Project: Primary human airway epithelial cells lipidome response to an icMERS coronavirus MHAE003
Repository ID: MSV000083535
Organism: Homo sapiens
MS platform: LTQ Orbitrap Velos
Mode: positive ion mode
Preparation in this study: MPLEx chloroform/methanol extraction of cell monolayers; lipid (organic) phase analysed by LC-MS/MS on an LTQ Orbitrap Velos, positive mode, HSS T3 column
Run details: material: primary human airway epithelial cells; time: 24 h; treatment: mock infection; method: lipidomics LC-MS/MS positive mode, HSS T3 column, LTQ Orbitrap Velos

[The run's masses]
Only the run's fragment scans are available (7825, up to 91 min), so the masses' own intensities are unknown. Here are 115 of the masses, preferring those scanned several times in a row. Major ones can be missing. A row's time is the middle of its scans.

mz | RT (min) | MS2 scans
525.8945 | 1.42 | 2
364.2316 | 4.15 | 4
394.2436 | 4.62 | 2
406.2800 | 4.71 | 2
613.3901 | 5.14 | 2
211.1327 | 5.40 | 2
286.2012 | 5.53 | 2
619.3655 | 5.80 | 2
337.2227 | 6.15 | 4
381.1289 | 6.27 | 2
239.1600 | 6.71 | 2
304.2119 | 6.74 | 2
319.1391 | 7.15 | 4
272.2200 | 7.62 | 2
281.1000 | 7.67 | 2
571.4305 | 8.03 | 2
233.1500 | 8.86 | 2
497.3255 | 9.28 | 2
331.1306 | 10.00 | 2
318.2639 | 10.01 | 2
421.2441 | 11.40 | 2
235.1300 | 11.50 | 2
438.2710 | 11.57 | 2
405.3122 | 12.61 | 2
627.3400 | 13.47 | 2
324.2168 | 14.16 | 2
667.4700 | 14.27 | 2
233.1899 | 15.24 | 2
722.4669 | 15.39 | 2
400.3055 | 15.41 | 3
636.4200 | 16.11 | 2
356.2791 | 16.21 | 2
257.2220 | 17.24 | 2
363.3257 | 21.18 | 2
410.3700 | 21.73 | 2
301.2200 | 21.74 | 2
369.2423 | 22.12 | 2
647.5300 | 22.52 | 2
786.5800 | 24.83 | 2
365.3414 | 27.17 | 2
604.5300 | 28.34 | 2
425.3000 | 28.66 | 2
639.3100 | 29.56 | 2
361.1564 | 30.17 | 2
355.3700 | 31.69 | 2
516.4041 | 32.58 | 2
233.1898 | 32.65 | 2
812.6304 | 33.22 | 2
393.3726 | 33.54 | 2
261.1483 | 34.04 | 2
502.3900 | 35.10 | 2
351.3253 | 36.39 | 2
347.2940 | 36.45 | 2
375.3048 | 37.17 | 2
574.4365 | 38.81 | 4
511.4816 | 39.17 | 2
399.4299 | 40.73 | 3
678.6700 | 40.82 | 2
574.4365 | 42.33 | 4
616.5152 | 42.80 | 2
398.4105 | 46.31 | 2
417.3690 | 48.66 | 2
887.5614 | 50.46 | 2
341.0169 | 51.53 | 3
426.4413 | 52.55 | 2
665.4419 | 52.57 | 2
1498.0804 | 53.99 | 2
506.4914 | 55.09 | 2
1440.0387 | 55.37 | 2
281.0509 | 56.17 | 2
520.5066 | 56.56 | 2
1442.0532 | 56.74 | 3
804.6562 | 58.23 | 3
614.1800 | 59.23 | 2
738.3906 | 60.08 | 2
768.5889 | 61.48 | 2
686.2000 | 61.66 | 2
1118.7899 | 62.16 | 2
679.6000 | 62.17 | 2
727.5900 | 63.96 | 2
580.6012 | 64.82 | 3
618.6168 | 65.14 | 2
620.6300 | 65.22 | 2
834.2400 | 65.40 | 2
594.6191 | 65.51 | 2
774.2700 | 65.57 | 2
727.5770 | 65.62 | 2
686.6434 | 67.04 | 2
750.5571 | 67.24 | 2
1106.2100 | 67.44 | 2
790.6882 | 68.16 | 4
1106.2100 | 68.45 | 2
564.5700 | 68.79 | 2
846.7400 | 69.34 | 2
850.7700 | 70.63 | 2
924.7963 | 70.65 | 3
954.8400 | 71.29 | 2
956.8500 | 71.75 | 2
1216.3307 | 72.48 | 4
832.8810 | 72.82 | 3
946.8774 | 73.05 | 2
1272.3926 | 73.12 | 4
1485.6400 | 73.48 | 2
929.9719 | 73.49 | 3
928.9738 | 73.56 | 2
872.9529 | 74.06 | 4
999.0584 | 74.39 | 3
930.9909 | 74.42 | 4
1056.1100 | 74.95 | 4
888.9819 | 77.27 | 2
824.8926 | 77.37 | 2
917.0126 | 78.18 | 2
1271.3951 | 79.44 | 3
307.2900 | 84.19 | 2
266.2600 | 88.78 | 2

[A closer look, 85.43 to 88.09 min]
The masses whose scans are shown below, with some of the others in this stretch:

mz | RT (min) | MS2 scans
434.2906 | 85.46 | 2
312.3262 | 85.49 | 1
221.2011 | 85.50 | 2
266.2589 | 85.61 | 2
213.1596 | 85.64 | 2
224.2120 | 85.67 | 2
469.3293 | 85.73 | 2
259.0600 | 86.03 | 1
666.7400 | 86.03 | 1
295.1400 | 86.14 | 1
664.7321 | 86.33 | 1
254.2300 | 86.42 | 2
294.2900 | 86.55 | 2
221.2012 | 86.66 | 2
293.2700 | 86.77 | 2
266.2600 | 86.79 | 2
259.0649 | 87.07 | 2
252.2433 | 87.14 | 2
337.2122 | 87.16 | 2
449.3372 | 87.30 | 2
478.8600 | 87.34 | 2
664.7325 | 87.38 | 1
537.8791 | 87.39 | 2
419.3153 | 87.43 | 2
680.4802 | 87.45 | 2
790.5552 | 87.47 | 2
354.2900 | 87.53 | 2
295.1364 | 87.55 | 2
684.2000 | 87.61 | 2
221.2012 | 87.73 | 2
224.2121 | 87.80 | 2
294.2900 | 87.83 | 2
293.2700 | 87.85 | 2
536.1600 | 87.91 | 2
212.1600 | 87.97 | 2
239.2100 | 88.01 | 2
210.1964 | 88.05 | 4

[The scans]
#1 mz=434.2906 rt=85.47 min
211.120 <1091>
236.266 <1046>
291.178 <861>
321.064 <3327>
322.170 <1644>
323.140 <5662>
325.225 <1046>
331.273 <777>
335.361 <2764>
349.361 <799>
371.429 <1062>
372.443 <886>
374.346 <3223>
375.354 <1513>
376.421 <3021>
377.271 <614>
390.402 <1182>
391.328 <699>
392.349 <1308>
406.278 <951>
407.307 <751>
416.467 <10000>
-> Ion formula probably C25H40NO5+. A better scan would help confirm this. Much of the strong signal is not assigned to this ion.

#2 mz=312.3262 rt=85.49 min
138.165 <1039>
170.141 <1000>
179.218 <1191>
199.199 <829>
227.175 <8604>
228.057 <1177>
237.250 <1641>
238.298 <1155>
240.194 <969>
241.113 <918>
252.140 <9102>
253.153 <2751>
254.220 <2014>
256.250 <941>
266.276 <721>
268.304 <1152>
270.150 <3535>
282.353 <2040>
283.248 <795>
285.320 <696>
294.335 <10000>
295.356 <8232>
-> Ion formula probably C20H42NO+. A better scan would help confirm this. Much of the strong signal is not assigned to this ion.

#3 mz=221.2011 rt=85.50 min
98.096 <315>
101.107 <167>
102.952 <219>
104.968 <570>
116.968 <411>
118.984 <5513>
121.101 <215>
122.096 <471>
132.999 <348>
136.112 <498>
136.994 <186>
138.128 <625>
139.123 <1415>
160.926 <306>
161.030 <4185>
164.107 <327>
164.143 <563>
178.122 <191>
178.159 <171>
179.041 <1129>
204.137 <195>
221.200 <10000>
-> Ion formula probably C14H25N2+. This ion alone may not settle the call.

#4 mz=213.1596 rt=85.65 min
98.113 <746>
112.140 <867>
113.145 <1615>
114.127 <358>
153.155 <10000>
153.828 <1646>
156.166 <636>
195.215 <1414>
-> Ion formula probably C11H21N2O2+. Much of the strong signal is not assigned to this ion.

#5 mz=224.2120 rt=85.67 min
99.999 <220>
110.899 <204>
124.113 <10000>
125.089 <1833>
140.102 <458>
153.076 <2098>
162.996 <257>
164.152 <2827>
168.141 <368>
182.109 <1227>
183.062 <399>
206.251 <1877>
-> C13H26N3+; most likely C13H25N3 as [M+H]+. No structure assigned. A better scan would help confirm this.
Assigned peaks:
  124.113 C8H14N+

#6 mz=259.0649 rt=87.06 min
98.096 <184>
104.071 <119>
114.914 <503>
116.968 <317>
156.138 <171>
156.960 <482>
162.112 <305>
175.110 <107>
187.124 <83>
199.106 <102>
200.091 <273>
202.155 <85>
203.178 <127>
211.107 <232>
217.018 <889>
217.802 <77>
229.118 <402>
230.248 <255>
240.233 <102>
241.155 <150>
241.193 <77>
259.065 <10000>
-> Neutral losses: C3H6 to 217.018.

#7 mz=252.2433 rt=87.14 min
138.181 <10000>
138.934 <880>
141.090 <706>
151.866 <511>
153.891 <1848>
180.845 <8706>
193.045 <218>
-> Composition C15H30N3+; not identified further. A better scan would help confirm this. Much of the strong signal is not assigned to this ion.

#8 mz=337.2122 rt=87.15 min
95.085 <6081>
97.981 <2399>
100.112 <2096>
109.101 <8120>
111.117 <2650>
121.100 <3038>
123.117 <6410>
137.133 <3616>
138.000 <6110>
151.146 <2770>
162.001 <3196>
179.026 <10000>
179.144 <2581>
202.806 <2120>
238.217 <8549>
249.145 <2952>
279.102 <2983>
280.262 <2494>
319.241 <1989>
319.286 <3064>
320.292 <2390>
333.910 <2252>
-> Small ions: 137.133 C10H17+, 123.117 C9H15+, 111.117 C8H15+, 109.101 C8H13+, 100.112 C6H14N+, 95.085 C7H11+.

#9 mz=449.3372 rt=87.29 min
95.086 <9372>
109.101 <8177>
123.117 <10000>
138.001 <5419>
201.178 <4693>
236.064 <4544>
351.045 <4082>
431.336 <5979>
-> Ion formula probably C26H45N2O4+. A better scan would help confirm this.
Assigned peaks:
  123.117 C9H15+
  109.101 C8H13+
  95.086 C7H11+

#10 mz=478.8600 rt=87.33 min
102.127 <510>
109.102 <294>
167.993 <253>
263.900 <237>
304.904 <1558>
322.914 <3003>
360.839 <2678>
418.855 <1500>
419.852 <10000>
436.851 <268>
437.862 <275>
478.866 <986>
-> Likely inorganic or metal-containing ion.

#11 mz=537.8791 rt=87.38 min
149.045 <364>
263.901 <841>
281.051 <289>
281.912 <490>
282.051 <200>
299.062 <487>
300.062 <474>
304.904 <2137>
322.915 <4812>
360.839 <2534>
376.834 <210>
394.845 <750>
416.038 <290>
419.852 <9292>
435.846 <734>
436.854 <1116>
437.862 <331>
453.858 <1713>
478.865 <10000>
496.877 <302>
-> Likely inorganic or metal-containing ion.

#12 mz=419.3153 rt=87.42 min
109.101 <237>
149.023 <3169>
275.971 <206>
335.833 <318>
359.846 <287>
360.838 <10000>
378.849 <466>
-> C26H43O4+; most likely C26H42O4 as [M+H]+. No structure assigned. Much of the strong signal is not assigned to this ion.

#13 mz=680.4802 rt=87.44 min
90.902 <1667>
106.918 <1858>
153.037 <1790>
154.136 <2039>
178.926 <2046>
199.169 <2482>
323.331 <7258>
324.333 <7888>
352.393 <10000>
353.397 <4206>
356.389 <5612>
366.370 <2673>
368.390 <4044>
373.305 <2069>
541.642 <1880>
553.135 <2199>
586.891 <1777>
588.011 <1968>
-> Ion formula probably C42H67NO4P+. This ion alone may not settle the call.

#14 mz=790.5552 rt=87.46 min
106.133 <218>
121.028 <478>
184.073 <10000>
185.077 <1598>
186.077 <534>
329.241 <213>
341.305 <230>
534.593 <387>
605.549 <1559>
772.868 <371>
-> C42H81NO10P+; most likely C42H80NO10P as [M+H]+. No structure assigned. Likely class: Glycerophospholipids.
Assigned peaks:
  605.549 C39H73O4+
  184.073 C5H15NO4P+
  121.028 C7H5O2+

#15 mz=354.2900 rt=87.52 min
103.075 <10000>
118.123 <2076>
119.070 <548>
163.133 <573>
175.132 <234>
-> Small ions: 119.070 C5H11O3+, 118.123 C6H16NO+.

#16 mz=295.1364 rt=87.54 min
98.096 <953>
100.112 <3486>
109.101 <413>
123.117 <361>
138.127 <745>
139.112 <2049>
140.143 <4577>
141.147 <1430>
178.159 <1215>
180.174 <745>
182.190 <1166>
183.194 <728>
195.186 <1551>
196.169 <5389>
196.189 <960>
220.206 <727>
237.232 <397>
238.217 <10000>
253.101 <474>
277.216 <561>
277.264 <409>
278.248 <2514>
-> Small ions: 100.112 C6H14N+, 98.096 C6H12N+.

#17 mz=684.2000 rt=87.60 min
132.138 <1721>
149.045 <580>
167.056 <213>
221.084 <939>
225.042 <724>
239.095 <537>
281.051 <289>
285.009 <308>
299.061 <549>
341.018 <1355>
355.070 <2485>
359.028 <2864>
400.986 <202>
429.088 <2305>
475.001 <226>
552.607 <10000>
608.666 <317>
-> Likely siloxane background ion.

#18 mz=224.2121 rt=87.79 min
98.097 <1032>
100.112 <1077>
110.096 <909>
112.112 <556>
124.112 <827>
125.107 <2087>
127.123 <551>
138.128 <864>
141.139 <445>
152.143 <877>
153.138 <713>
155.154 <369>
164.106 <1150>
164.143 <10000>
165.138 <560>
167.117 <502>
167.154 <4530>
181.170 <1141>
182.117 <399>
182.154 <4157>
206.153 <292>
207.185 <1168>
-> C13H26N3+; most likely C13H25N3 as [M+H]+. No structure assigned.
Assigned peaks:
  207.185 C13H23N2+
  181.170 C11H21N2+
  167.154 C10H19N2+
  165.138 C10H17N2+
  164.143 C11H18N+
  153.138 C9H17N2+
  152.143 C10H18N+
  141.139 C8H17N2+
  138.128 C9H16N+
  127.123 C7H15N2+
  125.107 C7H13N2+
  124.112 C8H14N+
  112.112 C7H14N+
  110.096 C7H12N+
  100.112 C6H14N+
  98.097 C6H12N+
Structure candidates for C13H25N3 [M+H]+, most likely first:
  CC(C)C1N2CC3(C)CN1CC(C)(C2)C3N (0.11)
  other (0.89)

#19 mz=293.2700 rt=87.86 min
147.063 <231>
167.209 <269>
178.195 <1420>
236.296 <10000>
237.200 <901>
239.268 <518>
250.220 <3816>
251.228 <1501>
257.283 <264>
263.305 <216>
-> Composition C17H33N4+; not identified further. A better scan would help confirm this. Much of the strong signal is not assigned to this ion.

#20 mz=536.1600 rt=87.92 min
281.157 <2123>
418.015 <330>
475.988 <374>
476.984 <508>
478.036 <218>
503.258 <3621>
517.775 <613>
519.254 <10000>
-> Likely siloxane background ion. A better scan would help confirm this.

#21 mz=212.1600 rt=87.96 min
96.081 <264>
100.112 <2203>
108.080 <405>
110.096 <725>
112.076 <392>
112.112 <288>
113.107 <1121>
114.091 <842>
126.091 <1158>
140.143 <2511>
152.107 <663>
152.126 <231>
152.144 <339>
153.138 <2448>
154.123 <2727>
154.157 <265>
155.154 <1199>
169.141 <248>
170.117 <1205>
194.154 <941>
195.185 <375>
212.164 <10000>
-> No confident match or formula.

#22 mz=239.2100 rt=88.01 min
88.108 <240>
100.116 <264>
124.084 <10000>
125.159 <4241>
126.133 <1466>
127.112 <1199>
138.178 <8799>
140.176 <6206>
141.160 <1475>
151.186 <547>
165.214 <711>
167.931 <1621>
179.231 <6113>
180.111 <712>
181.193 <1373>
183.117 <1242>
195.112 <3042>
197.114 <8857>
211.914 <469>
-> Composition C14H27N2O+; not identified further. A better scan would help confirm this. Much of the strong signal is not assigned to this ion.

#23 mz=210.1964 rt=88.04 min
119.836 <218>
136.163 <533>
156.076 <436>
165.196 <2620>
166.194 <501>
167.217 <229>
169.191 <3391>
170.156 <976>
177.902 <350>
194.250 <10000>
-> Composition C12H24N3+; not identified further. A better scan would help confirm this. Much of the strong signal is not assigned to this ion.

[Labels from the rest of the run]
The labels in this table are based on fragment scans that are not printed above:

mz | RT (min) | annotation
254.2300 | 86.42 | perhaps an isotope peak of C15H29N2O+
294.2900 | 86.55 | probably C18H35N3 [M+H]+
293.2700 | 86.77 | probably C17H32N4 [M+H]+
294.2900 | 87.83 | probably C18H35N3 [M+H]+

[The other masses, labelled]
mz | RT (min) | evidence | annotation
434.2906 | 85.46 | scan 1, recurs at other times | tentatively C25H40NO5+ (the spectrum may be mixed) (perhaps background, or a peak's tail)
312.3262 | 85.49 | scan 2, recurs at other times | tentatively C20H42NO+ (the spectrum may be mixed) (perhaps background, or a peak's tail)
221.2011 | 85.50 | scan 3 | tentatively C14H25N2+
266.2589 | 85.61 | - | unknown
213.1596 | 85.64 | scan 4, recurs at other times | tentatively C11H21N2O2+ (the spectrum may be mixed) (perhaps background, or a peak's tail)
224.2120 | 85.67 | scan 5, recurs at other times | probably C13H25N3 [M+H]+ (perhaps background, or a peak's tail)
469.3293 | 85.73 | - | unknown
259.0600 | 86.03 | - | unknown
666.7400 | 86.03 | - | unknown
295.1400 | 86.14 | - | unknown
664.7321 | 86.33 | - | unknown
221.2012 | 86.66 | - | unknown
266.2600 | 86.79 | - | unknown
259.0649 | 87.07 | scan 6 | unknown
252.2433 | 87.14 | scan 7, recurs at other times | probably C15H30N3+ (the spectrum may be mixed) (perhaps background, or a peak's tail)
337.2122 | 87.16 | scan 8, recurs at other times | unknown (perhaps background, or a peak's tail)
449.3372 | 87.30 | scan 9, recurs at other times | tentatively C26H45N2O4+ (perhaps background, or a peak's tail)
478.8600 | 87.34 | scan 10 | probably an inorganic or metal-containing ion
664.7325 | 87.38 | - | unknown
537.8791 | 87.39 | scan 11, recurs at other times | probably an inorganic or metal-containing ion (perhaps background, or a peak's tail)
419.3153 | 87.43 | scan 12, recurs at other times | probably C26H42O4 [M+H]+ (the spectrum may be mixed) (perhaps background, or a peak's tail)
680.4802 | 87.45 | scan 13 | tentatively C42H67NO4P+
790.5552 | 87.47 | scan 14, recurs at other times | probably C42H80NO10P [M+H]+ (perhaps background, or a peak's tail)
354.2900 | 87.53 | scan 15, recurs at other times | unknown (perhaps background, or a peak's tail)
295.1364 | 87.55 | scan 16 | unknown
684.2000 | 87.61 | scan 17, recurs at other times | probably a siloxane background ion (perhaps background, or a peak's tail)
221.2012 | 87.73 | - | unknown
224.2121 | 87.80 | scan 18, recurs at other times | probably C13H25N3 [M+H]+ (perhaps background, or a peak's tail)
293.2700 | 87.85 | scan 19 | probably C17H33N4+ (the spectrum may be mixed)
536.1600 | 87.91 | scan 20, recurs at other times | probably a siloxane background ion (perhaps background, or a peak's tail)
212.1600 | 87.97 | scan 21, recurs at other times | unknown (perhaps background, or a peak's tail)
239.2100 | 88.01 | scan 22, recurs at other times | probably C14H27N2O+ (the spectrum may be mixed) (perhaps background, or a peak's tail)
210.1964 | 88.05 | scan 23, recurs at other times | probably C12H24N3+ (the spectrum may be mixed) (perhaps background, or a peak's tail)